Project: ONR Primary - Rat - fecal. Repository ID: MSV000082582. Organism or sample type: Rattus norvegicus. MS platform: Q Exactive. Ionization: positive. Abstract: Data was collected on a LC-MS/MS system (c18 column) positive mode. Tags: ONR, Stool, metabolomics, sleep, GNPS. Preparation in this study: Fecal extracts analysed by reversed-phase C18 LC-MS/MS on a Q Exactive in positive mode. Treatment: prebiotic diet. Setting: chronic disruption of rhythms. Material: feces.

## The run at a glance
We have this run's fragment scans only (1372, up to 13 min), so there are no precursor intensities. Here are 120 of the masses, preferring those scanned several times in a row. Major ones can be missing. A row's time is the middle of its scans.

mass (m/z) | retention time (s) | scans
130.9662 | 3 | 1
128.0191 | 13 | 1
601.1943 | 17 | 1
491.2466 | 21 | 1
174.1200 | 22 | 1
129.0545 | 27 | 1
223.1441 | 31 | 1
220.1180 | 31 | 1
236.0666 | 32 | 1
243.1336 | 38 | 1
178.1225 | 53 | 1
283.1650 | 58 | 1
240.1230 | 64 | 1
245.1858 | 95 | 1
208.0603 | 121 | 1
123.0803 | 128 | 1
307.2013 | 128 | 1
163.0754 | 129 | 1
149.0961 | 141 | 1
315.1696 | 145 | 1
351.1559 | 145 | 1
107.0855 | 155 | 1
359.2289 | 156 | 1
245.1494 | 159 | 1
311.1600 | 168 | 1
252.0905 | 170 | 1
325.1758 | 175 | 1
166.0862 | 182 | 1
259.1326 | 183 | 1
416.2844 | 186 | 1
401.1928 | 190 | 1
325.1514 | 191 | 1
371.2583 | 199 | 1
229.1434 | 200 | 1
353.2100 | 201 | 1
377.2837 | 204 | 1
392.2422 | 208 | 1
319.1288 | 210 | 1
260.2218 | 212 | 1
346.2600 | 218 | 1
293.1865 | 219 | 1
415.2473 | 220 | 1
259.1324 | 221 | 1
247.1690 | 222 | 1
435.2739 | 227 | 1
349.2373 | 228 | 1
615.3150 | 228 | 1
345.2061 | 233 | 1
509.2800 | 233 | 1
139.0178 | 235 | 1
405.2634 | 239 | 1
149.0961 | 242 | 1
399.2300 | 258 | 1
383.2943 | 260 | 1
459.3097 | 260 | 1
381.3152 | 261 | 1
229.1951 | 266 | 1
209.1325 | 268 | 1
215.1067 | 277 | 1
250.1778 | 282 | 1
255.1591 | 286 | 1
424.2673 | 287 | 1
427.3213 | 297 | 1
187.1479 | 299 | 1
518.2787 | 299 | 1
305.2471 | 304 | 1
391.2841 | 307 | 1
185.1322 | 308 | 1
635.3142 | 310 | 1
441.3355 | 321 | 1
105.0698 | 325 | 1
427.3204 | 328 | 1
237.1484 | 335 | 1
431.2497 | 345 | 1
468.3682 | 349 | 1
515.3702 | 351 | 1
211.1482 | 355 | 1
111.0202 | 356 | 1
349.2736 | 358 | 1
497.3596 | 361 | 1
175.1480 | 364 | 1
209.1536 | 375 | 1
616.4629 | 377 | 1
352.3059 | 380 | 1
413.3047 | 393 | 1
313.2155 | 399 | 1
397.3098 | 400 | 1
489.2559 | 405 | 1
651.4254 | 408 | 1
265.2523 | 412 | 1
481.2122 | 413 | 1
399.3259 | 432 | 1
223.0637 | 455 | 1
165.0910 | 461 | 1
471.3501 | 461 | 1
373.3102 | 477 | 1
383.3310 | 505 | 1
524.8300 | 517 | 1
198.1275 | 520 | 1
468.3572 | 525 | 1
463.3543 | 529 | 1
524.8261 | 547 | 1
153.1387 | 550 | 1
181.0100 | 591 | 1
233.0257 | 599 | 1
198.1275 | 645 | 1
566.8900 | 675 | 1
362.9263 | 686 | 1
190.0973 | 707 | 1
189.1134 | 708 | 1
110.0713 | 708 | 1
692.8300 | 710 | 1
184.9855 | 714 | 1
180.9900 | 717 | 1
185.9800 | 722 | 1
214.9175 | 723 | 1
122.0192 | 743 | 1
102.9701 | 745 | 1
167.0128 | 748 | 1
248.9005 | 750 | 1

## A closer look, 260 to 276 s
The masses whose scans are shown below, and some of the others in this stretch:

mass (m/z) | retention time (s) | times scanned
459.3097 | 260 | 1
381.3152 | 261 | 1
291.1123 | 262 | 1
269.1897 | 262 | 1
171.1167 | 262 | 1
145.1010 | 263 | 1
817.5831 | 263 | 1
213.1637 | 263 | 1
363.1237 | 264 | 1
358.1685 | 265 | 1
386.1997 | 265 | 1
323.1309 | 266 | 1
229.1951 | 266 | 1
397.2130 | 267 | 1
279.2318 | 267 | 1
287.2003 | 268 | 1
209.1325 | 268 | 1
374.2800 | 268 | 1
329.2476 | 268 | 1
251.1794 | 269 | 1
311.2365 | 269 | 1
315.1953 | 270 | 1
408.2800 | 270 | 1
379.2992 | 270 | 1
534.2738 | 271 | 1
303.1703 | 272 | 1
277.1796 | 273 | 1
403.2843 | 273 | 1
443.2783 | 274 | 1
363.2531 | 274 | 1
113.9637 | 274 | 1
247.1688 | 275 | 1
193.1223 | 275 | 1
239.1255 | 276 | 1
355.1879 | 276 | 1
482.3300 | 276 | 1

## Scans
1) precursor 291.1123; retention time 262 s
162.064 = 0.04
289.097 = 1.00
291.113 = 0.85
Tentative composition C18H15N2O2+. This scan alone may not settle the call.

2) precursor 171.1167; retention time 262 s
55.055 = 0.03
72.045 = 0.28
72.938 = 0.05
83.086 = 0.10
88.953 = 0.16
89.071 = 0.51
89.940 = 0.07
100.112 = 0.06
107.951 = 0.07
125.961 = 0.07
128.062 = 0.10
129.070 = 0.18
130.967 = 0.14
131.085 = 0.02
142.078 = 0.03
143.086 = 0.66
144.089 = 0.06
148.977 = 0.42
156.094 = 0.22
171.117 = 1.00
Neutral losses: C2H4 to 143.086, C3H6 to 129.070. The ion is C13H15+. This scan alone may not settle the call.

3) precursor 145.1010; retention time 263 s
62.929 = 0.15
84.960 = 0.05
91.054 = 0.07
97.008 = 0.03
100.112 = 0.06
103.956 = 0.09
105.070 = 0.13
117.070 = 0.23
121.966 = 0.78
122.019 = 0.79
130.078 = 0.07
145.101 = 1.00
Neutral losses: C2H4 to 117.070. The ion is C11H13+. This scan alone may not settle the call. Some main peaks are unassigned, so the spectrum may be mixed.

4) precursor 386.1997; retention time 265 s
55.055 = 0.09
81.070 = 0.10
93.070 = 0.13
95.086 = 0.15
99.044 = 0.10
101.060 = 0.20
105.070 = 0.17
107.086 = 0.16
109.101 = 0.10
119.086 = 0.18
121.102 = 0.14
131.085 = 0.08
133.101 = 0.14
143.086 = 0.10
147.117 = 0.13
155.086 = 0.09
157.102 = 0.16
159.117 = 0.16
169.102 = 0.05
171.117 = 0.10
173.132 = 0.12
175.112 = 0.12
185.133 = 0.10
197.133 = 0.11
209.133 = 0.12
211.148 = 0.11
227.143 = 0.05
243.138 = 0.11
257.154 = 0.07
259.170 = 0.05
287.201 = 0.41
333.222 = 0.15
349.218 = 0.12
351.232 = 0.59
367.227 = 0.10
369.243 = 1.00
Fragments with one fitting formula: 157.102 C12H13+, 119.086 C9H11+, 107.086 C8H11+, 105.070 C8H9+, 101.060 C5H9O2+.

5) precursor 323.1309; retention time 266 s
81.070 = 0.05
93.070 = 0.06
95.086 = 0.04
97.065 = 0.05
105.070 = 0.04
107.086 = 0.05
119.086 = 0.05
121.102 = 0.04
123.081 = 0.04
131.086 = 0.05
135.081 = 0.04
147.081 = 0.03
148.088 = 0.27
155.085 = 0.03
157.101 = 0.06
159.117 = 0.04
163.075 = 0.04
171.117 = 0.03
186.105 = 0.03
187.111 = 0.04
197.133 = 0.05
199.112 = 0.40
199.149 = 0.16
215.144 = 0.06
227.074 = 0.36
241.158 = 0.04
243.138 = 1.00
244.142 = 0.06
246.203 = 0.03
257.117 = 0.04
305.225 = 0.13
Fragments with one fitting formula: 157.101 C12H13+, 93.070 C7H9+, 81.070 C6H9+. Formula candidates: C17H23O4S+ 0.76.

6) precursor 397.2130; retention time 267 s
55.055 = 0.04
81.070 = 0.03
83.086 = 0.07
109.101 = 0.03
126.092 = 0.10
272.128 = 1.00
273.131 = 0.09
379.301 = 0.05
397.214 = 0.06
Tentative composition C23H29N2O4+. Estimated probability 0.67.

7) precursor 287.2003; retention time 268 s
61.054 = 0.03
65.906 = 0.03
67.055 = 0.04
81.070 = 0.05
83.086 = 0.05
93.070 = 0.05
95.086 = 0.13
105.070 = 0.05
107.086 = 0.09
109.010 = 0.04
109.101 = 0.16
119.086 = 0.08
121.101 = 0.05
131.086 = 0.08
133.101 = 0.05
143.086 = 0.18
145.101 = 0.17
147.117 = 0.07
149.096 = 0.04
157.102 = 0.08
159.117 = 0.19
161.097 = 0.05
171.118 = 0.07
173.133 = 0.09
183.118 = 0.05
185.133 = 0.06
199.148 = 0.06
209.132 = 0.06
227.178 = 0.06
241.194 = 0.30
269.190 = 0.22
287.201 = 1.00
Neutral losses: H2O to 269.190, CH2O2 to 241.194. The ion is C19H27O2+. Estimated probability 1.00.

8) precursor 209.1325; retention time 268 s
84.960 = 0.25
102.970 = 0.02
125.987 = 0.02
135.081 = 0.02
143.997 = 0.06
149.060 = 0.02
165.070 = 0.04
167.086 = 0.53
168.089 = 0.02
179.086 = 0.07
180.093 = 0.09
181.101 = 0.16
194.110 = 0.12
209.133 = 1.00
Neutral losses: C2H4 to 181.101, C3H6 to 167.086. Tentative composition C16H17+. Estimated probability 0.70.

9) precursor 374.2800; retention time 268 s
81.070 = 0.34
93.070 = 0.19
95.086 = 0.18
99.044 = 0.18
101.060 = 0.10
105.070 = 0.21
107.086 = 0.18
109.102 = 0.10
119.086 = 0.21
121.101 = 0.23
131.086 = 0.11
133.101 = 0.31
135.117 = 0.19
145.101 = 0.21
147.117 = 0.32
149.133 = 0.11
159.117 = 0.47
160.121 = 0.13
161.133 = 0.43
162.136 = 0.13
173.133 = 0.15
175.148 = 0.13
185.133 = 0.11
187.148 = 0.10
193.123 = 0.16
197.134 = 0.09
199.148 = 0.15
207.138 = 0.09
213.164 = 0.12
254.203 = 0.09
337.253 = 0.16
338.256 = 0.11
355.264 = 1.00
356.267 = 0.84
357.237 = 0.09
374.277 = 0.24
Fragments with one fitting formula: 161.133 C12H17+, 159.117 C12H15+, 147.117 C11H15+, 133.101 C10H13+, 81.070 C6H9+.

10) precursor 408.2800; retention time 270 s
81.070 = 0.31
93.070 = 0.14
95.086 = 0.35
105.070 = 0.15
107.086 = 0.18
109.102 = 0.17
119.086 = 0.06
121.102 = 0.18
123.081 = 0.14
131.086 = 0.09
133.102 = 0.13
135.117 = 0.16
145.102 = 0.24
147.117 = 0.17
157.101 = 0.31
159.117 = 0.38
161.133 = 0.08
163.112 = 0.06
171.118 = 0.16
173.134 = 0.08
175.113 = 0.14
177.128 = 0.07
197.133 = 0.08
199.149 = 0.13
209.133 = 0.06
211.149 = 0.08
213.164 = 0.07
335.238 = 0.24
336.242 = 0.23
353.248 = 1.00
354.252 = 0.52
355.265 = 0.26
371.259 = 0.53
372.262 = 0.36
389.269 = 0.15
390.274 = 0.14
Fragments with one fitting formula: 159.117 C12H15+, 157.101 C12H13+, 145.102 C11H13+, 95.086 C7H11+, 81.070 C6H9+.

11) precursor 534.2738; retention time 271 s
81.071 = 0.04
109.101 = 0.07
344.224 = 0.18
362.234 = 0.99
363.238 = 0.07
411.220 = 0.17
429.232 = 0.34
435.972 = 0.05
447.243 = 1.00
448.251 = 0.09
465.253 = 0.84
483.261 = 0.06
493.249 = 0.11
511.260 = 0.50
Fragments with one fitting formula: 109.101 C8H13+. Formula candidates: C25H44NO9S+ 0.12.

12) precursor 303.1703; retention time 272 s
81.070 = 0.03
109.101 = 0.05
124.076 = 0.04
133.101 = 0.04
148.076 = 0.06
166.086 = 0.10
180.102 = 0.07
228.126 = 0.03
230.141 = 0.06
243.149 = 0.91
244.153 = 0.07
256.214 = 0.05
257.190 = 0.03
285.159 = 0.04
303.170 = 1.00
Neutral losses: C2H4O2 to 243.149. Fragment formulas: 243.149 C15H19N2O+, 180.102 C10H14NO2+, 166.086 C9H12NO2+. Tentatively CCC1=C(C)C(=O)NC1=Cc1[nH]c(C)c(CCC(=O)O)c1C or a related isomer (C17H22N2O3, [M+H]+). Estimated probability 0.51. Class: Tetrapyrroles and derivatives.
Chance of each structure for C17H22N2O3 [M+H]+:
  CCC1=C(C)C(=O)NC1=Cc1[nH]c(C)c(CCC(=O)O)c1C (29%)
  CCC1=C(CC)C(=Cc2[nH]cc(CCC(=O)O)c2C)NC1=O (5%)
  CCC1=C(C)C(=O)NC1=Cc1cc(C)c(CCCC(=O)O)[nH]1 (4%)
  other (62%)

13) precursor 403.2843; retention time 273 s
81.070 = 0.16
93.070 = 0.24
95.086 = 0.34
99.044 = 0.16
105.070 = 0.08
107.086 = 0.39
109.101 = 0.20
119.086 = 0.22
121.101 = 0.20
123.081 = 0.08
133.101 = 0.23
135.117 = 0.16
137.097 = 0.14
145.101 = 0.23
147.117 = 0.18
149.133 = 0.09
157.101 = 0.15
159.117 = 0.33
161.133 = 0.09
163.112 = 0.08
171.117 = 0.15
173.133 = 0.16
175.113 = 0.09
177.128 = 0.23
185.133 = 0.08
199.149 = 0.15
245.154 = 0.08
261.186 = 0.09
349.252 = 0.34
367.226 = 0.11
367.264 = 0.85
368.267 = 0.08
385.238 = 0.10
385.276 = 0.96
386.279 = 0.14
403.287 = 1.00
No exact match. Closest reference: Muricholic acid, CC(CCC(=O)O)C1CCC2C3C(O)C(O)C4CC(O)CCC4(C)C3CCC12C ([M+H-2H2O]+ 373.2737), shifted by +30.0106 (+CH2O). That gives C25H39O4+. The formula is firmer than the structure.

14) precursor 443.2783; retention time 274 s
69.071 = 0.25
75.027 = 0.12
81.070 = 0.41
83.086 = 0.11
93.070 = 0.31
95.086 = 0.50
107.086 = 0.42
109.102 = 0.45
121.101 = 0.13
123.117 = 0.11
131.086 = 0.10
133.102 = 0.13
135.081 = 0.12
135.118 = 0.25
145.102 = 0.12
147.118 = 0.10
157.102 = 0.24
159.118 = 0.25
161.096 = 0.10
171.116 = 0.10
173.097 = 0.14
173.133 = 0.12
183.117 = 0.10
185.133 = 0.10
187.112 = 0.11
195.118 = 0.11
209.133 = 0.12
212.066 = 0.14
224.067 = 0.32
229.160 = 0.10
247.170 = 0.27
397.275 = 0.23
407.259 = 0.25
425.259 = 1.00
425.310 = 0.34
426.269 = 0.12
Neutral losses: 2 H2O to 407.259, CH2O2 to 397.275. Fragments with one fitting formula: 109.102 C8H13+, 107.086 C8H11+, 95.086 C7H11+, 93.070 C7H9+, 81.070 C6H9+.

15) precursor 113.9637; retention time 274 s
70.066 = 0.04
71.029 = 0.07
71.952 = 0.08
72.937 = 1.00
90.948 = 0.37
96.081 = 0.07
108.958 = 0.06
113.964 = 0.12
Likely iron adduct ion: FeC2H4NO+. Estimated probability 0.97.

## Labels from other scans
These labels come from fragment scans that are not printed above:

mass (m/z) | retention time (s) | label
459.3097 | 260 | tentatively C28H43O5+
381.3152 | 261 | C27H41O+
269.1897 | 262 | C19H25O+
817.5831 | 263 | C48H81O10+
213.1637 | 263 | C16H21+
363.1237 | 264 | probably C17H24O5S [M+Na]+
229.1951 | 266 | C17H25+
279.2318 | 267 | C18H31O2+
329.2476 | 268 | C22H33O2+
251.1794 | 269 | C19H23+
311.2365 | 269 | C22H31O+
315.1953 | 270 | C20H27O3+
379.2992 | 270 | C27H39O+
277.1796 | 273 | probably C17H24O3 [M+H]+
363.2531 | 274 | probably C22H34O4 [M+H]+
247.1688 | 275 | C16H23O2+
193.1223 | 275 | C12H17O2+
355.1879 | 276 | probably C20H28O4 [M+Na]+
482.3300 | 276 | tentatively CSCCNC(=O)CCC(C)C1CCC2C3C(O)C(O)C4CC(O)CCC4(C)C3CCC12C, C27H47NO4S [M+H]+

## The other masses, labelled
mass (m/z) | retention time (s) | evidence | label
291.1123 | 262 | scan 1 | tentatively C18H15N2O2+
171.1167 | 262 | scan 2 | probably C13H15+
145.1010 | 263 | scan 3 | probably C11H13+ (the spectrum may be mixed)
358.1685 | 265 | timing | probably [M+NH4]+ of the molecule that gives 363.1237 (C17H24O5S)
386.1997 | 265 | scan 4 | unknown
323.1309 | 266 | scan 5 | unknown
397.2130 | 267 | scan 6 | tentatively C23H29N2O4+
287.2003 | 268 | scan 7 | C19H27O2+
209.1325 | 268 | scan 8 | tentatively C16H17+
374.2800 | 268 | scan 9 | unknown
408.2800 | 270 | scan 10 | unknown
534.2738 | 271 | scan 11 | unknown
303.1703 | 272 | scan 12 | tentatively CCC1=C(C)C(=O)NC1=Cc1[nH]c(C)c(CCC(=O)O)c1C or an isomer, C17H22N2O3 [M+H]+
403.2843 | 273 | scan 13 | C25H39O4+
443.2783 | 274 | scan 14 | unknown
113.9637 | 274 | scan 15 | probably an iron adduct ion
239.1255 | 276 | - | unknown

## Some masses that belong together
- At 264 s, 2 masses probably come from one molecule, C17H24O5S: 363.1237 [M+Na]+ and 358.1685 [M+NH4]+.